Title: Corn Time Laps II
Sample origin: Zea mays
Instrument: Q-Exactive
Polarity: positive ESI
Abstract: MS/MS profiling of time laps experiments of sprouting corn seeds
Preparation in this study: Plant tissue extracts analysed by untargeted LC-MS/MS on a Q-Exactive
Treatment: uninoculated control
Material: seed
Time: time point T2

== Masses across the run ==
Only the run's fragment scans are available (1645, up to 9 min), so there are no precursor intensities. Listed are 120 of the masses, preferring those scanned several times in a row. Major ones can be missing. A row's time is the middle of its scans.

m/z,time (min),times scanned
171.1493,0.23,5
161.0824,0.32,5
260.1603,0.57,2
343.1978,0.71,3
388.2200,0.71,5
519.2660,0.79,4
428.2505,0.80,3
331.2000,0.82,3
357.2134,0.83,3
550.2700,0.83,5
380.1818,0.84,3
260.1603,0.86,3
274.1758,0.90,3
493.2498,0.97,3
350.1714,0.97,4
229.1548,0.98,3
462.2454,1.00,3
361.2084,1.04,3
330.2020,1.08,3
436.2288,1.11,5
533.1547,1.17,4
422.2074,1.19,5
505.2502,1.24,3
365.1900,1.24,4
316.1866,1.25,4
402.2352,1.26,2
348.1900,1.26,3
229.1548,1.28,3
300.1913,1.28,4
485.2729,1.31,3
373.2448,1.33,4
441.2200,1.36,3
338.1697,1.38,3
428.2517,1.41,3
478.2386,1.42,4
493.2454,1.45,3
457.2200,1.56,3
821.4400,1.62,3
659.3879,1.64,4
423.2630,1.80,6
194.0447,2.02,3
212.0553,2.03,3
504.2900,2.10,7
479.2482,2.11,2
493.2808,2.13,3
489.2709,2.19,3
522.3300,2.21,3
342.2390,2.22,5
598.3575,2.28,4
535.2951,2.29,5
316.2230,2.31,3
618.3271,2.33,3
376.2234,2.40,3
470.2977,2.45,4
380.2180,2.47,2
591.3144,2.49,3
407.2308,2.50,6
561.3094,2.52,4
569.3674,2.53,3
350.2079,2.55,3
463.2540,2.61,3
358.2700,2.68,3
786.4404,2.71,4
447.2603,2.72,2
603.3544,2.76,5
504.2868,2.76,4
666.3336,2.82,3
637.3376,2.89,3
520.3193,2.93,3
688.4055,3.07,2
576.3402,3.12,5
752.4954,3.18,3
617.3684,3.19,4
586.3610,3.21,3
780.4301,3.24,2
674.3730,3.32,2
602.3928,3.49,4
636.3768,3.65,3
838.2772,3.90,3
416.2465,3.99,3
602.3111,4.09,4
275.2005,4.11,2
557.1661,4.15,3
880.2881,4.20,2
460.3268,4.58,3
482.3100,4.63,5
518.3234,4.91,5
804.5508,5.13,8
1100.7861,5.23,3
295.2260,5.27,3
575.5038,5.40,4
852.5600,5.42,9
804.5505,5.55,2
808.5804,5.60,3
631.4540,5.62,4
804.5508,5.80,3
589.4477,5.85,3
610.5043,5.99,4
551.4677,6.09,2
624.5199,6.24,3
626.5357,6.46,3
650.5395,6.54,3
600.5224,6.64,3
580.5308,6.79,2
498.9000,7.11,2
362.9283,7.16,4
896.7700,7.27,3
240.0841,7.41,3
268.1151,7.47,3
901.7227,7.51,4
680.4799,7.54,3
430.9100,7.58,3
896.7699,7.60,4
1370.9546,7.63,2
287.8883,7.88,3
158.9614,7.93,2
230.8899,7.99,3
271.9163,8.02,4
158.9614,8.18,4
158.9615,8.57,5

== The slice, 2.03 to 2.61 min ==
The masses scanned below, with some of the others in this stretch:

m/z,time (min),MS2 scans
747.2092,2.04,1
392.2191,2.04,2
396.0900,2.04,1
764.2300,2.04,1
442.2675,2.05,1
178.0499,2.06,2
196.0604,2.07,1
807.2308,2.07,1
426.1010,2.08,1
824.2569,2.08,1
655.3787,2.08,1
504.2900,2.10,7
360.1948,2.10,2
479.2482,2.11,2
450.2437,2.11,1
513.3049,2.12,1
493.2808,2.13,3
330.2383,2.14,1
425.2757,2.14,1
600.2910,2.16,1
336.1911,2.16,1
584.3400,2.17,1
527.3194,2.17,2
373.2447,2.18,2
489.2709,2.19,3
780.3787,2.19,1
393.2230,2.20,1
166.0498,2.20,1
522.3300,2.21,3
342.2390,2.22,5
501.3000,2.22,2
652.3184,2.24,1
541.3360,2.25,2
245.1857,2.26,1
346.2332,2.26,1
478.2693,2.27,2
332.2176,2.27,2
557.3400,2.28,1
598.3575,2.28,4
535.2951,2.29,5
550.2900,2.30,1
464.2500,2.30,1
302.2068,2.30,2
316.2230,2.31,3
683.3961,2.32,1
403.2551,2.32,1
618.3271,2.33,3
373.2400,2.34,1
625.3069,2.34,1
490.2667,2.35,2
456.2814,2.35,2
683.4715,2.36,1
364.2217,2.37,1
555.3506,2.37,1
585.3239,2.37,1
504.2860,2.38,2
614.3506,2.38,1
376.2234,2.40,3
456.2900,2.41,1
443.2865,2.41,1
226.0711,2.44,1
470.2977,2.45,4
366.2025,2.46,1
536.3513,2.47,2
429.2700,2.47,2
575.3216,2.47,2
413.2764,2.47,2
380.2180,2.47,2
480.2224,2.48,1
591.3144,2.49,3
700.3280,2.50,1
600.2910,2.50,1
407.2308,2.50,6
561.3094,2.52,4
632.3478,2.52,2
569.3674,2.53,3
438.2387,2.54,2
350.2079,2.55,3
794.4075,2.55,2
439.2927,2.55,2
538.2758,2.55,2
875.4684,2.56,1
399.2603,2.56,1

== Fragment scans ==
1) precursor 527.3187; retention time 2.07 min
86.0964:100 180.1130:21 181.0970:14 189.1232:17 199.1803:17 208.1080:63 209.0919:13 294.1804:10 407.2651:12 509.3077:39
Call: Ion C24H43N6O7+, likely [M+H]+ of C24H42N6O7; structure open. Estimated probability 0.83.
Peaks: 86.0964 = C5H12N+ | 180.1130 = C9H14N3O+ | 181.0970 = C9H13N2O2+ | 189.1232 = C8H17N2O3+ | 199.1803 = C11H23N2O+ | 208.1080 = C10H14N3O2+ | 209.0919 = C10H13N2O3+ | 294.1804 = C15H24N3O3+ | 407.2651 = C21H35N4O4+ | 509.3077 = C24H41N6O6+ (loss of H2O)

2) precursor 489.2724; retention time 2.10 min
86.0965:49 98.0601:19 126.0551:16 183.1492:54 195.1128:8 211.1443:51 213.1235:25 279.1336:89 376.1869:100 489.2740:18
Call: Ion C25H37N4O6+, likely [M+H]+ of C25H36N4O6; structure open. Estimated probability 0.99. Class: Polypeptides.
Structure candidates for C25H36N4O6 [M+H]+, most likely first: CC(C)CC(N)C(=O)N1CCCC1C(=O)N1CCCC1C(=O)NC(Cc1ccc(O)cc1)C(=O)O (in silico) 0.09 | CCC(C)C(N)C(=O)N1CCCC1C(=O)N1CCCC1C(=O)NC(Cc1ccc(O)cc1)C(=O)O (in silico) 0.09 | other 0.82
Peaks: 86.0965 = C5H12N+ | 98.0601 = C5H8NO+ | 126.0551 = C6H8NO2+ | 183.1492 = C10H19N2O+ | 195.1128 = C10H15N2O2+ | 211.1443 = C11H19N2O2+ | 213.1235 = C10H17N2O3+ | 279.1336 = C14H19N2O4+ | 376.1869 = C19H26N3O5+ | 489.2740 = C25H37N4O6+ (precursor)

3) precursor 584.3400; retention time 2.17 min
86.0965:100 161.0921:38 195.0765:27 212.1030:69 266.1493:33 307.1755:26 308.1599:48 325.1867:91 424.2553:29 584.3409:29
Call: Ion C26H46N7O8+, likely [M+H]+ of C26H45N7O8; structure open. Estimated probability 0.99.
Peaks: 86.0965 = C5H12N+ | 161.0921 = C6H13N2O3+ | 195.0765 = C9H11N2O3+ | 212.1030 = C9H14N3O3+ | 266.1493 = C13H20N3O3+ | 308.1599 = C15H22N3O4+ | 424.2553 = C20H34N5O5+ | 584.3409 = C26H46N7O8+ (precursor)

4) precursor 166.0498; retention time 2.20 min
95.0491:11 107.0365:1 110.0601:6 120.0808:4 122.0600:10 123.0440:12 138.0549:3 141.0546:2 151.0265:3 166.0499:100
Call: Level 3: C8H7NO3 | [M+H]+ | Coixol or isomer | COc1ccc2[nH]c(=O)oc2c1.
Peaks: 95.0491 = C6H7O+ (loss of C2HNO2) | 110.0601 = C6H8NO+ (loss of C2O2) | 122.0600 = C7H8NO+ (loss of CO2) | 123.0440 = C7H7O2+ (loss of HNCO) | 138.0549 = C7H8NO2+ (loss of CO) | 151.0265 = C7H5NO3+• | 166.0499 = C8H8NO3+ (precursor)

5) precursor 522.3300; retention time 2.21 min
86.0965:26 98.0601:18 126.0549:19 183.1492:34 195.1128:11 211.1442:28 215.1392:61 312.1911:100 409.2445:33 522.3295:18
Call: Ion C26H44N5O6+, likely [M+H]+ of C26H43N5O6; structure open. Estimated probability 1.00. Class: Polypeptides.
Structure candidates for C26H43N5O6 [M+H]+, most likely first: CCC(C)C(N)C(=O)N1CCCC1C(=O)N1CCCC1C(=O)N1CCCC1C(=O)NC(C(=O)O)C(C)C (in silico) 0.08 | CC(C)CC(N)C(=O)N1CCCC1C(=O)N1CCCC1C(=O)N1CCCC1C(=O)NC(C(=O)O)C(C)C (in silico) 0.08 | other 0.84
Peaks: 86.0965 = C5H12N+ | 98.0601 = C5H8NO+ | 126.0549 = C6H8NO2+ | 183.1492 = C10H19N2O+ | 195.1128 = C10H15N2O2+ | 211.1442 = C11H19N2O2+ | 215.1392 = C10H19N2O3+ | 312.1911 = C15H26N3O4+ | 409.2445 = C20H33N4O5+ | 522.3295 = C26H44N5O6+ (precursor)

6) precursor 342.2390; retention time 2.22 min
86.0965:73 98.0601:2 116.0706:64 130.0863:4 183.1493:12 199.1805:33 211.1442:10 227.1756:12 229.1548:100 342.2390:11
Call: [M+H]+ of C17H31N3O4: diprotin A, CCC(C)C(N)C(=O)N1CCCC1C(=O)NC(C(=O)O)C(C)CC, or an isomer much like it. Estimated probability 0.92.
Structure candidates for C17H31N3O4 [M+H]+, most likely first: diprotin A, CCC(C)C(N)C(=O)N1CCCC1C(=O)NC(C(=O)O)C(C)CC 0.32 | Leu-Pro-Ile, CCC(C)C(NC(=O)C1CCCN1C(=O)C(N)CC(C)C)C(=O)O 0.06 | Ile-Pro-Leu, CCC(C)C(N)C(=O)N1CCCC1C(=O)NC(CC(C)C)C(=O)O 0.04 | Leu-Pro-Leu, CC(C)CC(N)C(=O)N1CCCC1C(=O)NC(CC(C)C)C(=O)O 0.03 | other 0.55
Peaks: 86.0965 = C5H12N+ | 116.0706 = C5H10NO2+ | 183.1493 = C10H19N2O+ | 199.1805 = C11H23N2O+ | 211.1442 = C11H19N2O2+ | 227.1756 = C12H23N2O2+ | 229.1548 = C11H21N2O3+ | 342.2390 = C17H32N3O4+ (precursor)

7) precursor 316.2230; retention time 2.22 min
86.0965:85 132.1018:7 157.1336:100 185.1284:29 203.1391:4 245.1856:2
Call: Ion C15H30N3O4+, likely [M+H]+ of C15H29N3O4; structure open. Estimated probability 0.99.
Structure candidates for C15H29N3O4 [M+H]+, most likely first: Ala-Ile-Ile, CCC(C)C(NC(=O)C(NC(=O)C(C)N)C(C)CC)C(=O)O 0.08 | Ala-Ile-Leu, CCC(C)C(NC(=O)C(C)N)C(=O)NC(CC(C)C)C(=O)O 0.06 | Ala-Leu-Ile, CCC(C)C(NC(=O)C(CC(C)C)NC(=O)C(C)N)C(=O)O 0.05 | Ala-Leu-Leu, CC(C)CC(NC(=O)C(CC(C)C)NC(=O)C(C)N)C(=O)O 0.03 | other 0.78
Peaks: 86.0965 = C5H12N+ | 132.1018 = C6H14NO2+ | 157.1336 = C8H17N2O+ | 185.1284 = C9H17N2O2+

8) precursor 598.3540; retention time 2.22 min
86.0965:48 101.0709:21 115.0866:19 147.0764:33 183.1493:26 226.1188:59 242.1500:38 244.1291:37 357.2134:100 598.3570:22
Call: Ion C27H48N7O8+, likely [M+H]+ of C27H47N7O8; structure open. Estimated probability 1.00.
Peaks: 86.0965 = C5H12N+ | 101.0709 = C4H9N2O+ | 115.0866 = C5H11N2O+ | 147.0764 = C5H11N2O3+ | 183.1493 = C10H19N2O+ | 226.1188 = C10H16N3O3+ | 242.1500 = C11H20N3O3+ | 244.1291 = C10H18N3O4+ | 357.2134 = C16H29N4O5+ | 598.3570 = C27H48N7O8+ (precursor)

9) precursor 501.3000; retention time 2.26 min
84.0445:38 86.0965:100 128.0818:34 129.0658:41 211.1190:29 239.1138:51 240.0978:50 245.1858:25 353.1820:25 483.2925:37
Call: Ion C22H41N6O7+, likely [M+H]+ of C22H40N6O7; structure open. Estimated probability 0.95.
Peaks: 84.0445 = C4H6NO+ | 86.0965 = C5H12N+ | 128.0818 = C5H10N3O+ | 129.0658 = C5H9N2O2+ | 211.1190 = C9H15N4O2+ | 240.0978 = C10H14N3O4+ | 245.1858 = C12H25N2O3+ | 353.1820 = C16H25N4O5+ | 483.2925 = C22H39N6O6+ (loss of H2O)

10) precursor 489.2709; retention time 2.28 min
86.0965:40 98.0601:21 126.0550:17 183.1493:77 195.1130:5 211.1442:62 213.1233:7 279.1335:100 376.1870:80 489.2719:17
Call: Ion C25H37N4O6+, likely [M+H]+ of C25H36N4O6; structure open. Estimated probability 1.00.
Structure candidates for C25H36N4O6 [M+H]+, most likely first: CC(C)CC(N)C(=O)N1CCCC1C(=O)N1CCCC1C(=O)NC(Cc1ccc(O)cc1)C(=O)O (in silico) 0.09 | CCC(C)C(N)C(=O)N1CCCC1C(=O)N1CCCC1C(=O)NC(Cc1ccc(O)cc1)C(=O)O (in silico) 0.09 | other 0.82
Peaks: 86.0965 = C5H12N+ | 98.0601 = C5H8NO+ | 126.0550 = C6H8NO2+ | 183.1493 = C10H19N2O+ | 195.1130 = C10H15N2O2+ | 211.1442 = C11H19N2O2+ | 213.1233 = C10H17N2O3+ | 279.1335 = C14H19N2O4+ | 376.1870 = C19H26N3O5+ | 489.2719 = C25H37N4O6+ (precursor)

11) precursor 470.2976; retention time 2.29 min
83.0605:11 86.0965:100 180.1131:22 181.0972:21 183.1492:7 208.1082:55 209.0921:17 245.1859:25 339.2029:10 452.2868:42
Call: Ion C22H40N5O6+, likely [M+H]+ of C22H39N5O6; structure open. Estimated probability 0.97.
Peaks: 83.0605 = C4H7N2+ | 86.0965 = C5H12N+ | 180.1131 = C9H14N3O+ | 181.0972 = C9H13N2O2+ | 183.1492 = C10H19N2O+ | 208.1082 = C10H14N3O2+ | 209.0921 = C10H13N2O3+ | 245.1859 = C12H25N2O3+ | 339.2029 = C16H27N4O4+ | 452.2868 = C22H38N5O5+ (loss of H2O)

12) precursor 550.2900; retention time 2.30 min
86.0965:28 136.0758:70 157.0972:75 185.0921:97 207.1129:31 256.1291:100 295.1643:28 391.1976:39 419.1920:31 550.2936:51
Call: By mass alone: 157.0972 C7H13N2O2+, 136.0758 C8H10NO+, 86.0965 C5H12N+.

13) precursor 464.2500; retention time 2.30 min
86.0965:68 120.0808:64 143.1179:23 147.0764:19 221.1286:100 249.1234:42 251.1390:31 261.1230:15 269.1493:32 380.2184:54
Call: The ion is C22H34N5O6+. Estimated probability 0.91.
Peaks: 86.0965 = C5H12N+ | 120.0808 = C8H10N+ | 143.1179 = C7H15N2O+ | 147.0764 = C5H11N2O3+ | 221.1286 = C12H17N2O2+ | 249.1234 = C13H17N2O3+ | 251.1390 = C13H19N2O3+ | 261.1230 = C14H17N2O3+ | 269.1493 = C13H21N2O4+ | 380.2184 = C19H30N3O5+ (loss of C3H4N2O)

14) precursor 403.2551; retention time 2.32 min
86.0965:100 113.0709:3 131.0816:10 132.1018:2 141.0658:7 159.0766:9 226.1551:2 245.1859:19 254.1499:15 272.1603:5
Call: Ion C18H35N4O6+, likely [M+H]+ of C18H34N4O6; structure open. Estimated probability 0.97.
Peaks: 86.0965 = C5H12N+ | 131.0816 = C5H11N2O2+ | 141.0658 = C6H9N2O2+ | 159.0766 = C6H11N2O3+ | 245.1859 = C12H25N2O3+ | 254.1499 = C12H20N3O3+ | 272.1603 = C12H22N3O4+

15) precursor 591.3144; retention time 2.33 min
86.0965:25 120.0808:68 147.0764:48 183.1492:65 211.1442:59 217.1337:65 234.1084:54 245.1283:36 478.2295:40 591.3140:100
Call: Ion C28H43N6O8+, likely [M+H]+ of C28H42N6O8; structure open. Estimated probability 0.93.
Structure candidates for C28H42N6O8 [M+H]+, most likely first: CC(C)CC(N)C(=O)N1CCCC1C(=O)NC(Cc1ccccc1)C(=O)NC(CO)C(=O)NC(CCC(N)=O)C(=O)O (in silico) 0.09 | CCC(C)C(N)C(=O)N1CCCC1C(=O)NC(Cc1ccccc1)C(=O)NC(CO)C(=O)NC(CCC(N)=O)C(=O)O (in silico) 0.05 | other 0.86
Peaks: 86.0965 = C5H12N+ | 120.0808 = C8H10N+ | 147.0764 = C5H11N2O3+ | 183.1492 = C10H19N2O+ | 211.1442 = C11H19N2O2+ | 217.1337 = C13H17N2O+ | 234.1084 = C8H16N3O5+ | 245.1283 = C14H17N2O2+ | 478.2295 = C22H32N5O7+ | 591.3140 = C28H43N6O8+ (precursor)

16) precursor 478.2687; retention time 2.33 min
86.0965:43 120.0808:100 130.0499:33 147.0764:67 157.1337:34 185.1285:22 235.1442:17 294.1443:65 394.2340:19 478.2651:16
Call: Ion C23H36N5O6+, likely [M+H]+ of C23H35N5O6; structure open. Estimated probability 0.99.
Peaks: 86.0965 = C5H12N+ | 120.0808 = C8H10N+ | 130.0499 = C5H8NO3+ | 147.0764 = C5H11N2O3+ | 157.1337 = C8H17N2O+ | 185.1285 = C9H17N2O2+ | 235.1442 = C13H19N2O2+ | 294.1443 = C14H20N3O4+ | 394.2340 = C20H32N3O5+ (loss of C3H4N2O) | 478.2651 = C23H36N5O6+ (precursor)

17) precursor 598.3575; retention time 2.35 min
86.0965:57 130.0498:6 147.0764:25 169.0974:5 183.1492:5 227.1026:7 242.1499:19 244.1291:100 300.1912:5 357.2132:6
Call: Ion C27H48N7O8+, likely [M+H]+ of C27H47N7O8; structure open. Estimated probability 0.92.
Peaks: 86.0965 = C5H12N+ | 130.0498 = C5H8NO3+ | 147.0764 = C5H11N2O3+ | 169.0974 = C8H13N2O2+ | 183.1492 = C10H19N2O+ | 227.1026 = C10H15N2O4+ | 242.1499 = C11H20N3O3+ | 244.1291 = C10H18N3O4+ | 300.1912 = C14H26N3O4+ | 357.2132 = C16H29N4O5+

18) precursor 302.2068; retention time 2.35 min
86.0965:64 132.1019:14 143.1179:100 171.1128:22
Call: Ion C14H28N3O4+, likely [M+H]+ of C14H27N3O4; structure open. Estimated probability 0.99.
Structure candidates for C14H27N3O4 [M+H]+, most likely first: Gly-Ile-Ile, CCC(C)C(NC(=O)C(NC(=O)CN)C(C)CC)C(=O)O 0.17 | Gly-Leu-Ile, CCC(C)C(NC(=O)C(CC(C)C)NC(=O)CN)C(=O)O 0.05 | Gly-Ile-Leu, CCC(C)C(NC(=O)CN)C(=O)NC(CC(C)C)C(=O)O 0.04 | other 0.74
Peaks: 86.0965 = C5H12N+ | 132.1019 = C6H14NO2+ | 143.1179 = C7H15N2O+ | 171.1128 = C8H15N2O2+

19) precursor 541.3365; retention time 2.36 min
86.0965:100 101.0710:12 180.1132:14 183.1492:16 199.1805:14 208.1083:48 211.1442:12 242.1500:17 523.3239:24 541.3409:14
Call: Ion C25H45N6O7+, likely [M+H]+ of C25H44N6O7; structure open. Estimated probability 0.95. Class: Polypeptides.
Peaks: 86.0965 = C5H12N+ | 101.0710 = C4H9N2O+ | 180.1132 = C9H14N3O+ | 183.1492 = C10H19N2O+ | 199.1805 = C11H23N2O+ | 208.1083 = C10H14N3O2+ | 211.1442 = C11H19N2O2+ | 242.1500 = C11H20N3O3+ | 523.3239 = C25H43N6O6+ (loss of H2O) | 541.3409 = C25H45N6O7+ (precursor)

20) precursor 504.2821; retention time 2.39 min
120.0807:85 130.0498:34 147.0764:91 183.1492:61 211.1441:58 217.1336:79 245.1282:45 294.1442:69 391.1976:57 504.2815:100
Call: Ion C25H38N5O6+, likely [M+H]+ of C25H37N5O6; structure open. A better scan would help confirm this. Estimated probability 0.79.
Peaks: 120.0807 = C8H10N+ | 130.0498 = C5H8NO3+ | 147.0764 = C5H11N2O3+ | 183.1492 = C10H19N2O+ | 211.1441 = C11H19N2O2+ | 217.1336 = C13H17N2O+ | 245.1282 = C14H17N2O2+ | 294.1442 = C14H20N3O4+ | 391.1976 = C19H27N4O5+ | 504.2815 = C25H38N5O6+ (precursor)

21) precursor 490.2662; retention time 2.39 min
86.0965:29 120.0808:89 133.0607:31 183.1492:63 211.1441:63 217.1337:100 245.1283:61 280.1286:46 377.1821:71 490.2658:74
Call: Ion C24H36N5O6+, likely [M+H]+ of C24H35N5O6; structure open. Estimated probability 1.00.
Structure candidates for C24H35N5O6 [M+H]+, most likely first: CC(C)CC(N)C(=O)N1CCCC1C(=O)NC(Cc1ccccc1)C(=O)NC(CC(N)=O)C(=O)O (in silico) 0.15 | CCC(C)C(N)C(=O)N1CCCC1C(=O)NC(Cc1ccccc1)C(=O)NC(CC(N)=O)C(=O)O (in silico) 0.06 | other 0.79
Peaks: 86.0965 = C5H12N+ | 120.0808 = C8H10N+ | 133.0607 = C4H9N2O3+ | 183.1492 = C10H19N2O+ | 211.1441 = C11H19N2O2+ | 217.1337 = C13H17N2O+ | 245.1283 = C14H17N2O2+ | 280.1286 = C13H18N3O4+ | 377.1821 = C18H25N4O5+ | 490.2658 = C24H36N5O6+ (precursor)

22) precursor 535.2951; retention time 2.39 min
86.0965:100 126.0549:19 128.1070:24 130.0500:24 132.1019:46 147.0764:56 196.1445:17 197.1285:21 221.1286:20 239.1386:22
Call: Tentative composition C23H43N4O10+. Estimated probability 0.58.
Peaks: 86.0965 = C5H12N+ | 126.0549 = C6H8NO2+ | 128.1070 = C7H14NO+ | 130.0500 = C5H8NO3+ | 132.1019 = C6H14NO2+ | 147.0764 = C5H11N2O3+ | 196.1445 = C10H18N3O+ | 197.1285 = C10H17N2O2+ | 221.1286 = C12H17N2O2+ | 239.1386 = C12H19N2O3+

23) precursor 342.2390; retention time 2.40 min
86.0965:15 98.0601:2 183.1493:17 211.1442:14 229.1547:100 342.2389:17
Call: C17H31N3O4, seen as [M+H]+. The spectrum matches diprotin A, CCC(C)C(NC(=O)C1CCCN1C(=O)C(N)C(C)CC)C(=O)O (MSI level 2). A positional isomer or stereoisomer could give the same spectrum.
Peaks: 86.0965 = C5H12N+ | 98.0601 = C5H8NO+ | 183.1493 = C10H19N2O+ | 211.1442 = C11H19N2O2+ | 229.1547 = C11H21N2O3+ | 342.2389 = C17H32N3O4+ (precursor)

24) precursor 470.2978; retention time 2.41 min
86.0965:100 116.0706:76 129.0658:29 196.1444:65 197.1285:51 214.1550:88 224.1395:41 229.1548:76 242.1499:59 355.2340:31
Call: Ion C22H40N5O6+, likely [M+H]+ of C22H39N5O6; structure open. Estimated probability 0.99.
Structure candidates for C22H39N5O6 [M+H]+, most likely first: Gln-Leu-Leu-Pro, CC(C)CC(NC(=O)C(N)CCC(N)=O)C(=O)NC(CC(C)C)C(=O)N1CCCC1C(=O)O 0.10 | other 0.90
Peaks: 86.0965 = C5H12N+ | 116.0706 = C5H10NO2+ | 129.0658 = C5H9N2O2+ | 196.1444 = C10H18N3O+ | 197.1285 = C10H17N2O2+ | 214.1550 = C10H20N3O2+ | 224.1395 = C11H18N3O2+ | 229.1548 = C11H21N2O3+ | 242.1499 = C11H20N3O3+ | 355.2340 = C17H31N4O4+

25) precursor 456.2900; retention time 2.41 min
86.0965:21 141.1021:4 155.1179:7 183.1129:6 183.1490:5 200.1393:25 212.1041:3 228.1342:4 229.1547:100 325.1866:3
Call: By mass alone: 155.1179 C8H15N2O+, 86.0965 C5H12N+.

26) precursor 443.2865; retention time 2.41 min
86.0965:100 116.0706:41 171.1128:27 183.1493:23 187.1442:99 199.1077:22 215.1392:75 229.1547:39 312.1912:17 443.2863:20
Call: Ion C21H39N4O6+, likely [M+H]+ of C21H38N4O6; structure open. Estimated probability 0.96.
Peaks: 86.0965 = C5H12N+ | 116.0706 = C5H10NO2+ | 171.1128 = C8H15N2O2+ | 183.1493 = C10H19N2O+ | 187.1442 = C9H19N2O2+ | 199.1077 = C9H15N2O3+ | 215.1392 = C10H19N2O3+ | 229.1547 = C11H21N2O3+ | 312.1912 = C15H26N3O4+ | 443.2863 = C21H39N4O6+ (precursor)

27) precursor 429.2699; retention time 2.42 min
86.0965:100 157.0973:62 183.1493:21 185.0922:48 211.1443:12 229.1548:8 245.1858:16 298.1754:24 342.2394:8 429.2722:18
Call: Ion C20H37N4O6+, likely [M+H]+ of C20H36N4O6; structure open. A better scan would help confirm this. Estimated probability 0.91.
Peaks: 86.0965 = C5H12N+ | 157.0973 = C7H13N2O2+ | 183.1493 = C10H19N2O+ | 185.0922 = C8H13N2O3+ | 211.1443 = C11H19N2O2+ | 229.1548 = C11H21N2O3+ | 245.1858 = C12H25N2O3+ | 298.1754 = C14H24N3O4+ | 342.2394 = C17H32N3O4+ (loss of C3H5NO2) | 429.2722 = C20H37N4O6+ (precursor)

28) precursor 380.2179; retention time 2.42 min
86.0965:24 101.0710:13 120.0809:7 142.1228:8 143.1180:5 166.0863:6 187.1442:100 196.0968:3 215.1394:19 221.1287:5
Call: Ion C19H30N3O5+, likely [M+H]+ of C19H29N3O5; structure open. Estimated probability 0.98.
Structure candidates for C19H29N3O5 [M+H]+, most likely first: Thr-Ile-Phe, CCC(C)C(NC(=O)C(N)C(C)O)C(=O)NC(Cc1ccccc1)C(=O)O 0.44 | Thr-Leu-Phe, CC(C)CC(NC(=O)C(N)C(C)O)C(=O)NC(Cc1ccccc1)C(=O)O 0.07 | other 0.49
Peaks: 86.0965 = C5H12N+ | 101.0710 = C4H9N2O+ | 120.0809 = C8H10N+ | 142.1228 = C8H16NO+ | 143.1180 = C7H15N2O+ | 166.0863 = C9H12NO2+ | 187.1442 = C9H19N2O2+ | 215.1394 = C10H19N2O3+ | 221.1287 = C12H17N2O2+

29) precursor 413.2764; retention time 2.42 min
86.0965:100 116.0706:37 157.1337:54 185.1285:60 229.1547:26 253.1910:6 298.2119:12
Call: [M+H]+ of C20H36N4O5; a weak lead is CCC(C)C(N)C(=O)NC(CC(C)C)C(=O)NC(C)C(=O)N1CCCC1C(=O)O or something close to it. Estimated probability 0.52.
Peaks: 86.0965 = C5H12N+ | 116.0706 = C5H10NO2+ | 157.1337 = C8H17N2O+ | 185.1285 = C9H17N2O2+ | 229.1547 = C11H21N2O3+ | 253.1910 = C14H25N2O2+ | 298.2119 = C15H28N3O3+

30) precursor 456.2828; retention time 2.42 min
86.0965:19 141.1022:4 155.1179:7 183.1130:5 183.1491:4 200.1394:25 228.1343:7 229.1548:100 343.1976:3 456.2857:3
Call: The ion is C21H38N5O6+. Estimated probability 1.00.
Peaks: 86.0965 = C5H12N+ | 141.1022 = C7H13N2O+ | 155.1179 = C8H15N2O+ | 183.1130 = C9H15N2O2+ | 183.1491 = C10H19N2O+ | 200.1394 = C9H18N3O2+ | 228.1343 = C10H18N3O3+ | 229.1548 = C11H21N2O3+ | 456.2857 = C21H38N5O6+ (precursor)

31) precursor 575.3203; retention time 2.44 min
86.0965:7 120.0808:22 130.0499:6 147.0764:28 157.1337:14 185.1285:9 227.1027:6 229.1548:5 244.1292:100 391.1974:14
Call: By mass alone: 157.1337 C8H17N2O+, 147.0764 C5H11N2O3+, 130.0499 C5H8NO3+, 120.0808 C8H10N+, 86.0965 C5H12N+.

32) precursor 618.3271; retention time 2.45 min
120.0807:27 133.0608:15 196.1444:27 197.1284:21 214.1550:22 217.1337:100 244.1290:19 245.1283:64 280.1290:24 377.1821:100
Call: Ion C29H44N7O8+, likely [M+H]+ of C29H43N7O8; structure open. Estimated probability 0.98.
Structure candidates for C29H43N7O8 [M+H]+, most likely first: CC(C)CC(NC(=O)C(N)CCC(N)=O)C(=O)N1CCCC1C(=O)NC(Cc1ccccc1)C(=O)NC(CC(N)=O)C(=O)O (in silico) 0.07 | CCC(C)C(NC(=O)C(N)CCC(N)=O)C(=O)N1CCCC1C(=O)NC(Cc1ccccc1)C(=O)NC(CC(N)=O)C(=O)O (in silico) 0.04 | other 0.89
Peaks: 120.0807 = C8H10N+ | 133.0608 = C4H9N2O3+ | 196.1444 = C10H18N3O+ | 197.1284 = C10H17N2O2+ | 214.1550 = C10H20N3O2+ | 217.1337 = C13H17N2O+ | 244.1290 = C10H18N3O4+ | 245.1283 = C14H17N2O2+ | 280.1290 = C13H18N3O4+ | 377.1821 = C18H25N4O5+

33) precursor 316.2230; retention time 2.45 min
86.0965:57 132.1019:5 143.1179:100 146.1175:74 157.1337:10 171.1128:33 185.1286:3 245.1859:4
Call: Ion C15H30N3O4+, likely [M+H]+ of C15H29N3O4; structure open. Estimated probability 0.99.
Peaks: 86.0965 = C5H12N+ | 132.1019 = C6H14NO2+ | 143.1179 = C7H15N2O+ | 146.1175 = C7H16NO2+ | 157.1337 = C8H17N2O+ | 171.1128 = C8H15N2O2+

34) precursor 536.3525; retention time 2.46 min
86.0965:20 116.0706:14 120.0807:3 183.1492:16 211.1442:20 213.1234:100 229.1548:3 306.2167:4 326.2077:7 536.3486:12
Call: By mass alone: 116.0706 C5H10NO2+, 86.0965 C5H12N+.

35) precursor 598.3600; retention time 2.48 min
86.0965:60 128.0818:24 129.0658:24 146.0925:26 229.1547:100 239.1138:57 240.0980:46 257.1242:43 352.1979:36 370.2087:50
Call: Ion C27H48N7O8+, likely [M+H]+ of C27H47N7O8; structure open. Estimated probability 1.00. Class: Polypeptides.
Peaks: 86.0965 = C5H12N+ | 128.0818 = C5H10N3O+ | 129.0658 = C5H9N2O2+ | 146.0925 = C5H12N3O2+ | 229.1547 = C11H21N2O3+ | 370.2087 = C16H28N5O5+

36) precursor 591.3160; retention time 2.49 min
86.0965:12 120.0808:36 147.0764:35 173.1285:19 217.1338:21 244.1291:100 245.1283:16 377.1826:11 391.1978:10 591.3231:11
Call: Ion C28H43N6O8+, likely [M+H]+ of C28H42N6O8; structure open. A better scan would help confirm this. Estimated probability 0.80.
Structure candidates for C28H42N6O8 [M+H]+, most likely first: CC(C)CC(N)C(=O)N1CCCC1C(=O)NC(Cc1ccccc1)C(=O)NC(CO)C(=O)NC(CCC(N)=O)C(=O)O (in silico) 0.06 | CCC(C)C(N)C(=O)N1CCCC1C(=O)NC(Cc1ccccc1)C(=O)NC(CO)C(=O)NC(CCC(N)=O)C(=O)O (in silico) 0.04 | other 0.90
Peaks: 86.0965 = C5H12N+ | 120.0808 = C8H10N+ | 147.0764 = C5H11N2O3+ | 173.1285 = C8H17N2O2+ | 217.1338 = C13H17N2O+ | 244.1291 = C10H18N3O4+ | 245.1283 = C14H17N2O2+ | 377.1826 = C18H25N4O5+ | 391.1978 = C19H27N4O5+

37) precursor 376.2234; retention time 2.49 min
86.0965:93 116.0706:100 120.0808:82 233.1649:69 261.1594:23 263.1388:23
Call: [M+H]+ of C20H29N3O4; a weak lead is Leu-Phe-Pro, CC(C)CC(N)C(=O)NC(Cc1ccccc1)C(=O)N1CCCC1C(=O)O or something close to it. Estimated probability 0.52. Class: Carboxylic acids and derivatives.
Structure candidates for C20H29N3O4 [M+H]+, most likely first: Leu-Phe-Pro, CC(C)CC(N)C(=O)NC(Cc1ccccc1)C(=O)N1CCCC1C(=O)O 0.25 | Ile-Phe-Pro, CCC(C)C(N)C(=O)NC(Cc1ccccc1)C(=O)N1CCCC1C(=O)O 0.09 | Phe-Leu-Pro, CC(C)CC(NC(=O)C(N)Cc1ccccc1)C(=O)N1CCCC1C(=O)O 0.04 | Phe-Ile-Pro, CCC(C)C(NC(=O)C(N)Cc1ccccc1)C(=O)N1CCCC1C(=O)O 0.04 | other 0.58
Peaks: 86.0965 = C5H12N+ | 116.0706 = C5H10NO2+ | 120.0808 = C8H10N+ | 233.1649 = C14H21N2O+ | 261.1594 = C15H21N2O2+ | 263.1388 = C14H19N2O3+

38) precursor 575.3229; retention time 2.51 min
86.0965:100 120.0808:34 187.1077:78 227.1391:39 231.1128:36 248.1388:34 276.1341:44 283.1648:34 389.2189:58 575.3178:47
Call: By mass alone: 120.0808 C8H10N+, 86.0965 C5H12N+.

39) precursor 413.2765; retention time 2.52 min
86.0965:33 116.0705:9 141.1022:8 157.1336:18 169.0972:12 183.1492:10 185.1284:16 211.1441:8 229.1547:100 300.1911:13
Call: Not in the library, but it fragments like diprotin A (CCC(C)C(N)C(=O)N1CCCC1C(=O)NC(C(=O)O)C(C)CC) offset by +71.0371 = +C3H5NO. Formula C20H36N4O5, [M+H]+. The scaffold is a hypothesis.
Peaks: 86.0965 = C5H12N+ | 116.0705 = C5H10NO2+ | 141.1022 = C7H13N2O+ | 157.1336 = C8H17N2O+ | 169.0972 = C8H13N2O2+ | 183.1492 = C10H19N2O+ | 211.1441 = C11H19N2O2+ | 229.1547 = C11H21N2O3+ | 300.1911 = C14H26N3O4+

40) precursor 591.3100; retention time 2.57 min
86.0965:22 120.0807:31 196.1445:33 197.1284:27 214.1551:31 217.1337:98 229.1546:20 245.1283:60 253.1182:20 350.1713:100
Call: Ion C28H43N6O8+, likely [M+H]+ of C28H42N6O8; structure open. Estimated probability 1.00.
Structure candidates for C28H42N6O8 [M+H]+, most likely first: CC(C)CC(NC(=O)C(N)CCC(N)=O)C(=O)N1CCCC1C(=O)NC(Cc1ccccc1)C(=O)NC(CO)C(=O)O (in silico) 0.06 | CCC(C)C(NC(=O)C(N)CCC(N)=O)C(=O)N1CCCC1C(=O)NC(Cc1ccccc1)C(=O)NC(CO)C(=O)O (in silico) 0.04 | other 0.90
Peaks: 86.0965 = C5H12N+ | 120.0807 = C8H10N+ | 196.1445 = C10H18N3O+ | 197.1284 = C10H17N2O2+ | 214.1551 = C10H20N3O2+ | 217.1337 = C13H17N2O+ | 229.1546 = C11H21N2O3+ | 245.1283 = C14H17N2O2+ | 253.1182 = C12H17N2O4+ | 350.1713 = C17H24N3O5+

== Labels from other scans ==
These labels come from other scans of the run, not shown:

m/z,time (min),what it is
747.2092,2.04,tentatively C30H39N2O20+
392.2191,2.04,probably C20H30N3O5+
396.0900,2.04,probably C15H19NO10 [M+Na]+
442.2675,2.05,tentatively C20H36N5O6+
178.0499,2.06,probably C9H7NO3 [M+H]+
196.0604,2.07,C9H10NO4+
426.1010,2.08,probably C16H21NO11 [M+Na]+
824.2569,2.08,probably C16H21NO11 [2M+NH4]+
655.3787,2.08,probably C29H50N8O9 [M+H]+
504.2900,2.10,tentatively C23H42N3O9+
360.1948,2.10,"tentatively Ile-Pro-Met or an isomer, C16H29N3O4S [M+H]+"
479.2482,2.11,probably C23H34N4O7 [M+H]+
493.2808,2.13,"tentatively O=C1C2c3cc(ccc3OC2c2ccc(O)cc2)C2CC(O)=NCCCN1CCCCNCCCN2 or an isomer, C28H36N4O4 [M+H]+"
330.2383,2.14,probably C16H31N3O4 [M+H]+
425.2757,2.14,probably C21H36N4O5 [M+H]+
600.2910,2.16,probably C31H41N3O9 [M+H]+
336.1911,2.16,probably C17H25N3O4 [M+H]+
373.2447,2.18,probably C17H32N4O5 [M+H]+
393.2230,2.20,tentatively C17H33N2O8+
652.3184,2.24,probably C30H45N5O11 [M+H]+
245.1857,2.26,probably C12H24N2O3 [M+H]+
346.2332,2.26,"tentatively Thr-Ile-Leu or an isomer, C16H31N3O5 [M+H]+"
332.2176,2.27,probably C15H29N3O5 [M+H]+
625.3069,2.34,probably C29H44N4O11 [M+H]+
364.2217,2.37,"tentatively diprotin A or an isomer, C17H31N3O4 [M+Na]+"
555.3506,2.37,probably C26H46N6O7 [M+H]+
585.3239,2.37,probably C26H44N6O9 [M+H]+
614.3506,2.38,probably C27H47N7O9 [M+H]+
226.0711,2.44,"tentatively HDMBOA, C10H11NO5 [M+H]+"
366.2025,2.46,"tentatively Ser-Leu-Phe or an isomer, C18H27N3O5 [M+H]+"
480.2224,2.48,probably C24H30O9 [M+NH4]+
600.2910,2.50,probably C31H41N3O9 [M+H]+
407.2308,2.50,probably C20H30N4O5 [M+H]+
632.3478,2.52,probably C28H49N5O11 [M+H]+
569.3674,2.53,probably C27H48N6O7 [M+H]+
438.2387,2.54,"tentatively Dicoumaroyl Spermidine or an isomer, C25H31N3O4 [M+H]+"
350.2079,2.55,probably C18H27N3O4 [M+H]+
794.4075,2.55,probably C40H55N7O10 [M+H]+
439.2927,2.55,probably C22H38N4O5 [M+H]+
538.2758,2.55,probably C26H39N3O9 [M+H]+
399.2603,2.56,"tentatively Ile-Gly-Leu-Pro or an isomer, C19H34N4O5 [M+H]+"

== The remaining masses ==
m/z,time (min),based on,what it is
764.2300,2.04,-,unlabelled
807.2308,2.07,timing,probably [2M+H]+ of the molecule that gives 824.2569 (C16H21NO11)
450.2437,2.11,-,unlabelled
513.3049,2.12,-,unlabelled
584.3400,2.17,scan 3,probably C26H45N7O8 [M+H]+
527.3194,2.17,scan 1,probably C24H42N6O7 [M+H]+
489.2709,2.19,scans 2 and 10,probably C25H36N4O6 [M+H]+
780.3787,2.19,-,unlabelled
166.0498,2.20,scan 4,"tentatively Coixol or an isomer, C8H7NO3 [M+H]+"
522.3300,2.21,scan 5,probably C26H43N5O6 [M+H]+
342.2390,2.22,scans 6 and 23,"diprotin A or an isomer, C17H31N3O4 [M+H]+"
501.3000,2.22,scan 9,probably C22H40N6O7 [M+H]+
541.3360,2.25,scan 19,probably C25H44N6O7 [M+H]+
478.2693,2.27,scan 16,probably C23H35N5O6 [M+H]+
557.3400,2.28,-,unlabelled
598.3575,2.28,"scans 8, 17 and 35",probably C27H47N7O8 [M+H]+
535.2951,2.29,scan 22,tentatively C23H43N4O10+
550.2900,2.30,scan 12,unlabelled
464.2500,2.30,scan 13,C22H34N5O6+
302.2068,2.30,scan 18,probably C14H27N3O4 [M+H]+
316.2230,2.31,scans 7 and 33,probably C15H29N3O4 [M+H]+
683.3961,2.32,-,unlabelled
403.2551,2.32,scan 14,probably C18H34N4O6 [M+H]+
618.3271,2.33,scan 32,probably C29H43N7O8 [M+H]+
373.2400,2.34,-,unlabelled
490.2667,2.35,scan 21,probably C24H35N5O6 [M+H]+
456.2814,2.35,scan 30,C21H38N5O6+
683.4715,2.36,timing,probably [2M+H]+ of the molecule that gives 364.2217 (tentatively diprotin A or an isomer)
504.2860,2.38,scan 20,probably C25H37N5O6 [M+H]+
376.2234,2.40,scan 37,"tentatively Leu-Phe-Pro or an isomer, C20H29N3O4 [M+H]+"
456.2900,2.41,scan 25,unlabelled
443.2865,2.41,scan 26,probably C21H38N4O6 [M+H]+
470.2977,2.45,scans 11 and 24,probably C22H39N5O6 [M+H]+
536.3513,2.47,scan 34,unlabelled
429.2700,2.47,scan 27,probably C20H36N4O6 [M+H]+
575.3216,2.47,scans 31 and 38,unlabelled
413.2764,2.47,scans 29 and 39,"tentatively CCC(C)C(N)C(=O)NC(CC(C)C)C(=O)NC(C)C(=O)N1CCCC1C(=O)O or an isomer, C20H36N4O5 [M+H]+"
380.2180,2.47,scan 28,probably C19H29N3O5 [M+H]+
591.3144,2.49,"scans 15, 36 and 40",probably C28H42N6O8 [M+H]+
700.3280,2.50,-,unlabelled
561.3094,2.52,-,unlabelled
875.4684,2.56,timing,probably [2M+H]+ of the molecule that gives 438.2387 (tentatively Dicoumaroyl Spermidine or an isomer)

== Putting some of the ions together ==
- At 2.08 min, 2 masses probably come from one molecule, C16H21NO11: 824.2569 [2M+NH4]+ and 807.2308 [2M+H]+.
- At 2.37 min, 2 masses probably come from one molecule, tentatively diprotin A or an isomer (C17H31N3O4): 364.2217 [M+Na]+ and 683.4715 [2M+H]+.
- At 2.54 min, 2 masses probably come from one molecule, tentatively Dicoumaroyl Spermidine or an isomer (C25H31N3O4): 438.2387 [M+H]+ and 875.4684 [2M+H]+.